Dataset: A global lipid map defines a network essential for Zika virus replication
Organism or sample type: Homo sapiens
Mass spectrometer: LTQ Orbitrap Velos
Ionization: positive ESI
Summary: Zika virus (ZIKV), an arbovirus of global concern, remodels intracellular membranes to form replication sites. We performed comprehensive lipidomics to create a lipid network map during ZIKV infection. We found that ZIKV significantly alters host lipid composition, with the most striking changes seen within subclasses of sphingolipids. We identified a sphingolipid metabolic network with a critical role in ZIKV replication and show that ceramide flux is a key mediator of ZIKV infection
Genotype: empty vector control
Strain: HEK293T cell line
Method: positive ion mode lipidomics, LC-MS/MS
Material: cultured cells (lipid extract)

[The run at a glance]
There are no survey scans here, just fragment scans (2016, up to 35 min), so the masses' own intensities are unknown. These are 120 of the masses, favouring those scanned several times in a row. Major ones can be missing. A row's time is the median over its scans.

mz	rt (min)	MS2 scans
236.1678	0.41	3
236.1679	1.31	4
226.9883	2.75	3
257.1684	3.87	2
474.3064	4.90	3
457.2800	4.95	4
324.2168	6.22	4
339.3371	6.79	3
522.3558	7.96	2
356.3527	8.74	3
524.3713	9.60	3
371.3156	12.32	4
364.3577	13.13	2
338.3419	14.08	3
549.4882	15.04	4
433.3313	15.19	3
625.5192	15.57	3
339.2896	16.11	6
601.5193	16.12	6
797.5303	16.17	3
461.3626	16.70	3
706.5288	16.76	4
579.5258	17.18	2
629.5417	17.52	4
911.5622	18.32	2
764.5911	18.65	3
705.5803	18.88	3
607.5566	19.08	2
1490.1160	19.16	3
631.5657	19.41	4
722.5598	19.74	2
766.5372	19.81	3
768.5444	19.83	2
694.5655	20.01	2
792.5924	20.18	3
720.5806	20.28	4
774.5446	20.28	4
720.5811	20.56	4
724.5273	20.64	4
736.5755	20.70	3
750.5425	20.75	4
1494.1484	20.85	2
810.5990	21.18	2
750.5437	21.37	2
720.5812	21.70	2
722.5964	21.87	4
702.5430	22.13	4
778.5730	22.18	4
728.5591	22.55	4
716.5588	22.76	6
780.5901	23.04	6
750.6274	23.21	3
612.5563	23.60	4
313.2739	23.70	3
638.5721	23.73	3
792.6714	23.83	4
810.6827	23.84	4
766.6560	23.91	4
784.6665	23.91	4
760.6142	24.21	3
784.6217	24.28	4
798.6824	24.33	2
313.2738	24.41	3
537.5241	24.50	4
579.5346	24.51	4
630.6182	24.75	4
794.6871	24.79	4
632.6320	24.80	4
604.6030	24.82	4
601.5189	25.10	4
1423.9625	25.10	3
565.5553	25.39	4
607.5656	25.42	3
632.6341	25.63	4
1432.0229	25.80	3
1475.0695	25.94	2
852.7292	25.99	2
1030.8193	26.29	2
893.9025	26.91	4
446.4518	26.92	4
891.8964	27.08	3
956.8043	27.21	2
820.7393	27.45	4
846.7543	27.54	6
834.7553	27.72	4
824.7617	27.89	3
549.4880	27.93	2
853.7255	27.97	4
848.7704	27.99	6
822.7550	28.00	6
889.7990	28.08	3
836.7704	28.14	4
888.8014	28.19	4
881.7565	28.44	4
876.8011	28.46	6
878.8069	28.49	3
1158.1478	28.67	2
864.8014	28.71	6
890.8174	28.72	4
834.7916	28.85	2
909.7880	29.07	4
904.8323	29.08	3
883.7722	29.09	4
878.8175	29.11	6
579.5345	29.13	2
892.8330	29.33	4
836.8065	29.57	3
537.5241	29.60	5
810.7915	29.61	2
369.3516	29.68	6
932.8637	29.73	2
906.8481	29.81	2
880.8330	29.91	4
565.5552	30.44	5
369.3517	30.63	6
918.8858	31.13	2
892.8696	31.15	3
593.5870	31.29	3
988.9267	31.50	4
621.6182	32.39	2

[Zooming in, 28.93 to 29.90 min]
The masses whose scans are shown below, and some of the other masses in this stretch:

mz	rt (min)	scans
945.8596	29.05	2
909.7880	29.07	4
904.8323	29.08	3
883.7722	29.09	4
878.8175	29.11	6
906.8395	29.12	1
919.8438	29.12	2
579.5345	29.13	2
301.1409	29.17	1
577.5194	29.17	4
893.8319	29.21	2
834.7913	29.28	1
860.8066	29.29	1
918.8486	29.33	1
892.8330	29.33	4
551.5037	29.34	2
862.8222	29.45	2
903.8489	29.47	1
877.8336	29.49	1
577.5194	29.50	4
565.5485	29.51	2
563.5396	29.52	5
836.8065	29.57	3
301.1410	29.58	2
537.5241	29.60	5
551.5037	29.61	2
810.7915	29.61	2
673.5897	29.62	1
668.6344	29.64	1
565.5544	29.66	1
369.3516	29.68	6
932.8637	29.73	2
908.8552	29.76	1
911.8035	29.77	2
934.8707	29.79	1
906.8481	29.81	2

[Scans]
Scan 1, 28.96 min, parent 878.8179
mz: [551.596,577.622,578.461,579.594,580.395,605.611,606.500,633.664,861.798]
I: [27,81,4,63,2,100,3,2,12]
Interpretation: Tentative composition C55H108NO6+. Estimated probability 0.84. Class: Glycerolipids. A better scan would help confirm this.

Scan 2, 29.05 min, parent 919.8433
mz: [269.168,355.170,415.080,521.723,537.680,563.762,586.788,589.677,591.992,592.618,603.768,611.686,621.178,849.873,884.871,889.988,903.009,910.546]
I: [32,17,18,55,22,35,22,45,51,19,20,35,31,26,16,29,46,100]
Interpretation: Tentative composition C57H111N2O6+. This ion alone may not settle the call.

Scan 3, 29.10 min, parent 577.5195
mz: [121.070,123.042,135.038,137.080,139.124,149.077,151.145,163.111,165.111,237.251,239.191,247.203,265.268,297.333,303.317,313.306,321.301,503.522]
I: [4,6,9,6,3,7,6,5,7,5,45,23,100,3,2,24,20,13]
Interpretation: The ion is C37H69O4+. A better scan would help confirm this. Some main peaks are unassigned, so the spectrum may be mixed.

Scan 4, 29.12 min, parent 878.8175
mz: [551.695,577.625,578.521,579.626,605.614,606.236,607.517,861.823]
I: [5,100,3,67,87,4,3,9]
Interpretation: Tentative composition C55H108NO6+. A better scan would help confirm this.

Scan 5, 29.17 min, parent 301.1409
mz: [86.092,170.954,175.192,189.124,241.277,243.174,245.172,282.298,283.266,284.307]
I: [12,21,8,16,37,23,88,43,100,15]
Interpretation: Tentative composition C16H22NaO4+. A better scan would help confirm this. Some main peaks are unassigned, so the spectrum may be mixed.

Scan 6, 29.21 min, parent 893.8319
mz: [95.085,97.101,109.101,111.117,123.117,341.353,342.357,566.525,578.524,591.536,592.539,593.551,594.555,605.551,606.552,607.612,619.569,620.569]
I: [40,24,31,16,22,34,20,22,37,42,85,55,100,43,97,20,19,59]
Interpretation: Fragments with one fitting formula: 123.117 C9H15+, 111.117 C8H15+, 109.101 C8H13+, 97.101 C7H13+, 95.085 C7H11+. Formula: undetermined. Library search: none.

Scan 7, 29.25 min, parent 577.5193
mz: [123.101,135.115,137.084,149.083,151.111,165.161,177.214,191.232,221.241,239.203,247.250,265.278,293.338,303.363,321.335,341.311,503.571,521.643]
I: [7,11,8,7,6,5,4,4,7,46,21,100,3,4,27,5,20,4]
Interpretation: The ion is C37H69O4+. A better scan would help confirm this.

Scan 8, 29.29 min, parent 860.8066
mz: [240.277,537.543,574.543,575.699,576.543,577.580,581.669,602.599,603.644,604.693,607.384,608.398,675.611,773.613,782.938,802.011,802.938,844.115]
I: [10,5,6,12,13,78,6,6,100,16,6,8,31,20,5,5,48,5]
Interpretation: The ion is C55H106NO5+. Estimated probability 0.92.
Ranked candidates for C55H105NO5 [M+H]+:
- CCCCC=CCC=CCCCCCCCC(=O)OCCCCCCCCCCCC(=O)NC(CO)C(O)CCCCCCCCCCCCCCCCCCCCCCC: 0.05
- CCCCC=CCC=CCCCCCCCC(=O)OCCCCCCCCCCCCC(=O)NC(CO)C(O)CCCCCCCCCCCCCCCCCCCCCC: 0.04
- CCCCC=CCC=CCCCCCCCC(=O)OCCCCCCCCCCCCCCCCCCCC(=O)NC(CO)C(O)CCCCCCCCCCCCCCC: 0.04
- not listed: 0.87
Peaks:
- 574.543: C34H72NO5+
- 603.644: C42H83O+

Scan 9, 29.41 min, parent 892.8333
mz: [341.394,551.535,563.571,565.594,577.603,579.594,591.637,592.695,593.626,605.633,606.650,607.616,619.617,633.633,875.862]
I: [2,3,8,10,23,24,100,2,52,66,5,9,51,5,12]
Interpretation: Tentative composition C56H110NO6+. A better scan would help confirm this.

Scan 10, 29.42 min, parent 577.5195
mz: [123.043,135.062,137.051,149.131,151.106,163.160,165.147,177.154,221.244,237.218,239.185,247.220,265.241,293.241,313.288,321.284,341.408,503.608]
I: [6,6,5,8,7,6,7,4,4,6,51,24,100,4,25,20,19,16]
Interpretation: The ion is C37H69O4+. A better scan would help confirm this. Some main peaks are unassigned, so the spectrum may be mixed.

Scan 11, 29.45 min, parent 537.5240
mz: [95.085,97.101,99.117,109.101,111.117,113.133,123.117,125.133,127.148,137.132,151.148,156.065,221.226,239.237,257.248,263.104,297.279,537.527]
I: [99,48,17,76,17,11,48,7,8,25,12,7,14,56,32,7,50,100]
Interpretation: Formula candidates: C35H69O3+ 0.88. Top candidate: [M+H]+ of C35H68O3. Assuming C35H69O3+: fragment formulas: 297.279 C19H37O2+, 257.248 C16H33O2+, 239.237 C16H31O+, 221.226 C16H29+, 151.148 C11H19+, 137.132 C10H17+, 127.148 C9H19+, 125.133 C9H17+, 123.117 C9H15+, 113.133 C8H17+, 111.117 C8H15+, 109.101 C8H13+, 99.117 C7H15+, 97.101 C7H13+, 95.085 C7H11+. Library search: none.

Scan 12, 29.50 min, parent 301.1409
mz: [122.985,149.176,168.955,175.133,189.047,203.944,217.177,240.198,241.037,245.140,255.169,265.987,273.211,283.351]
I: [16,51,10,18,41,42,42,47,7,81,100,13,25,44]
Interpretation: Tentative composition C16H22NaO4+. A better scan would help confirm this. Some main peaks are unassigned, so the spectrum may be mixed.

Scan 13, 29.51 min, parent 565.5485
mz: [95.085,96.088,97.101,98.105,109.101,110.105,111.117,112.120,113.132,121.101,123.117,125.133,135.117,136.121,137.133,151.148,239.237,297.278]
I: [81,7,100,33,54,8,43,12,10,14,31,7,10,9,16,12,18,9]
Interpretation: Fragments with one fitting formula: 151.148 C11H19+, 137.133 C10H17+, 135.117 C10H15+, 125.133 C9H17+, 123.117 C9H15+, 121.101 C9H13+, 113.132 C8H17+, 111.117 C8H15+, 109.101 C8H13+, 97.101 C7H13+, 95.085 C7H11+. Formula: undetermined. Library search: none.

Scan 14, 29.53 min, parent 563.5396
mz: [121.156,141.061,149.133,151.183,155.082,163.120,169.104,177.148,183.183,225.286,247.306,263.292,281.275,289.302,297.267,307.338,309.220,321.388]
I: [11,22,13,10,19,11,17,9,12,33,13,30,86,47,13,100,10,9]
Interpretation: Tentative composition C37H71O3+. Some main peaks are unassigned, so the spectrum may be mixed.

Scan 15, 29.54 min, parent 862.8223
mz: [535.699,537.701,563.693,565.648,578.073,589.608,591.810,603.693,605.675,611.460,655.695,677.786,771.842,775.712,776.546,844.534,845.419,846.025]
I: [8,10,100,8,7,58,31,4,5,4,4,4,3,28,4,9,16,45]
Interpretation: Tentative composition C55H108NO5+. A better scan would help confirm this.

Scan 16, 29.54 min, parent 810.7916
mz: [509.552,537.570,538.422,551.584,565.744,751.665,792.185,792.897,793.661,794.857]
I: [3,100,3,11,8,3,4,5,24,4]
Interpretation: Tentative composition C51H104NO5+. A better scan would help confirm this.

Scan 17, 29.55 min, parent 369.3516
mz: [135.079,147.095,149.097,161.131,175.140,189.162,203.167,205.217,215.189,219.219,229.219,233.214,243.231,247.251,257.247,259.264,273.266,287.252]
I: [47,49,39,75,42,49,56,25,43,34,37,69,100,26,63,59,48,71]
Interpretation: The ion is C27H45+. A better scan would help confirm this. Some main peaks are unassigned, so the spectrum may be mixed.

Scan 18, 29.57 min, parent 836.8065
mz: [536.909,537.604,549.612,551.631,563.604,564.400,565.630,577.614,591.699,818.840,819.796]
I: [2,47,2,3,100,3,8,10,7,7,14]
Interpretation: Tentative composition C53H106NO5+. A better scan would help confirm this.

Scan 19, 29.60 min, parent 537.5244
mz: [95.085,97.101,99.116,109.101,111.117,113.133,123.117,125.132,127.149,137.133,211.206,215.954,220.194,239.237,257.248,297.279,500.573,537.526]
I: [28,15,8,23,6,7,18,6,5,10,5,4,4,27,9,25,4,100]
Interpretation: Formula candidates: C35H69O3+ 0.88. Top candidate: [M+H]+ of C35H68O3. Assuming C35H69O3+: fragments: 297.279 C19H37O2+, 257.248 C16H33O2+, 239.237 C16H31O+, 211.206 C14H27O+, 137.133 C10H17+, 127.149 C9H19+, 125.132 C9H17+, 123.117 C9H15+, 113.133 C8H17+, 111.117 C8H15+, 109.101 C8H13+, 99.116 C7H15+, 97.101 C7H13+, 95.085 C7H11+. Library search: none.

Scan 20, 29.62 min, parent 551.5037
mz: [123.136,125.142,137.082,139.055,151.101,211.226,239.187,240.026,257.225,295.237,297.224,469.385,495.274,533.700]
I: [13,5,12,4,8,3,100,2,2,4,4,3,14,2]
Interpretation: The ion is C35H67O4+. A better scan would help confirm this.

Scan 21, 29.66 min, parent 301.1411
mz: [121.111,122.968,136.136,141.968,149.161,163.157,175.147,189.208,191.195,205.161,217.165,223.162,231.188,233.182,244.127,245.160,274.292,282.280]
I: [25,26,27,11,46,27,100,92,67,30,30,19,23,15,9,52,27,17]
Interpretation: Tentative composition C16H22NaO4+. A better scan would help confirm this. Some main peaks are unassigned, so the spectrum may be mixed.

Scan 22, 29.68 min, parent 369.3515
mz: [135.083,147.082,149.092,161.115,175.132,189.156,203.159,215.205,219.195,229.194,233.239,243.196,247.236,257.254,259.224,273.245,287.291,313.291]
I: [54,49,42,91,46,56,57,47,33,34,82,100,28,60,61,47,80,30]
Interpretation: The ion is C27H45+. A better scan would help confirm this. Some main peaks are unassigned, so the spectrum may be mixed.

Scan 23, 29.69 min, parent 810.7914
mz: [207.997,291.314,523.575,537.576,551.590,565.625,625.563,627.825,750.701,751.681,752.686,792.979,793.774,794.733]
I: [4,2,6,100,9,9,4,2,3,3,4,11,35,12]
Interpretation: Tentative composition C51H104NO5+. Some main peaks are unassigned, so the spectrum may be mixed.

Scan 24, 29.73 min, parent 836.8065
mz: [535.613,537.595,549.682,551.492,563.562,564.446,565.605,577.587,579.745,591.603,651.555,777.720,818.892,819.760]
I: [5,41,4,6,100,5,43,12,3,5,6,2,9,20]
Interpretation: Tentative composition C53H106NO5+.

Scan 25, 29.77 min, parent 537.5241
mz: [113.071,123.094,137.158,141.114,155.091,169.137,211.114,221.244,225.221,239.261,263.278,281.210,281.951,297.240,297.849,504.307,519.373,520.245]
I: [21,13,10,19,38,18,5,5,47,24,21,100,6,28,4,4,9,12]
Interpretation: Fragments with one fitting formula: 141.114 C6H13N4+, 113.071 C5H9N2O+. Formula: undetermined. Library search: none.

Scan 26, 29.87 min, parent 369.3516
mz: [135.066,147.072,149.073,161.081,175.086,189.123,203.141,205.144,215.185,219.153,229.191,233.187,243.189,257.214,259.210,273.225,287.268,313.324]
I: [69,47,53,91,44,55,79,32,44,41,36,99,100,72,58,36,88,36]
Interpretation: The ion is C27H45+. A better scan would help confirm this. Some main peaks are unassigned, so the spectrum may be mixed.

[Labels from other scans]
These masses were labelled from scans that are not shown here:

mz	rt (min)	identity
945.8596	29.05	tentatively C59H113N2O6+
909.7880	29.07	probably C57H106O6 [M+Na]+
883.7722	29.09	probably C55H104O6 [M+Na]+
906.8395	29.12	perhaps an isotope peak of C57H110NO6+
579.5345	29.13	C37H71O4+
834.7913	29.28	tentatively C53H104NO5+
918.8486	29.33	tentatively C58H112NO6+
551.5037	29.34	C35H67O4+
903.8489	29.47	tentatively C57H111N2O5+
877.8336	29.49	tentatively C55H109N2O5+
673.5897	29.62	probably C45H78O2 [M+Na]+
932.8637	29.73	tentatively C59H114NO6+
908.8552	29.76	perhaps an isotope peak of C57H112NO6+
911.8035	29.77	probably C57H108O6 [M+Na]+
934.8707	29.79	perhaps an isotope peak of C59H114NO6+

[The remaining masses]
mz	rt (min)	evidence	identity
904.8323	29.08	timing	probably [M+NH4]+ of the molecule that gives 909.7880 (C57H106O6)
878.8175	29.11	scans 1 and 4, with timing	probably [M+NH4]+ of the molecule that gives 883.7722 (C55H104O6)
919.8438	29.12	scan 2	tentatively C57H111N2O6+
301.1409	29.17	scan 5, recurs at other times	tentatively C16H22NaO4+ (the spectrum may be mixed) (perhaps background, or a peak's tail)
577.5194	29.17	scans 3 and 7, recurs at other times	probably C37H69O4+ (the spectrum may be mixed) (perhaps background, or a peak's tail)
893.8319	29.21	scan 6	not assigned
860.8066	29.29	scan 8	C55H106NO5+
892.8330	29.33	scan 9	tentatively C56H110NO6+
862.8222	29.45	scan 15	tentatively C55H108NO5+
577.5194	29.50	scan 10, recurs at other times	probably C37H69O4+ (the spectrum may be mixed) (perhaps background, or a peak's tail)
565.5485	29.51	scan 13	not assigned
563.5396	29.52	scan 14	tentatively C37H71O3+ (the spectrum may be mixed)
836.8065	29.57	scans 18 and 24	tentatively C53H106NO5+
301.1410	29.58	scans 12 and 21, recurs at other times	tentatively C16H22NaO4+ (the spectrum may be mixed) (perhaps background, or a peak's tail)
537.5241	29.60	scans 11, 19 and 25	not assigned
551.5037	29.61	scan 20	probably C35H67O4+
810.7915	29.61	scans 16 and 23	tentatively C51H104NO5+
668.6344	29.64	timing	probably [M+NH4]+ of the molecule that gives 673.5897 (C45H78O2)
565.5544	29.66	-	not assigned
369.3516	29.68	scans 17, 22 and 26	probably C27H45+ (the spectrum may be mixed)
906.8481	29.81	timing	probably [M+NH4]+ of the molecule that gives 911.8035 (C57H108O6)

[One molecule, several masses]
- At 29.07 min, 2 masses probably come from one molecule, C57H106O6: 909.7880 [M+Na]+ and 904.8323 [M+NH4]+.
- At 29.09 min, 2 masses probably come from one molecule, C55H104O6: 883.7722 [M+Na]+ and 878.8175 [M+NH4]+.
- At 29.62 min, 2 masses probably come from one molecule, C45H78O2: 673.5897 [M+Na]+ and 668.6344 [M+NH4]+.
- At 29.77 min, 2 masses probably come from one molecule, C57H108O6: 911.8035 [M+Na]+ and 906.8481 [M+NH4]+.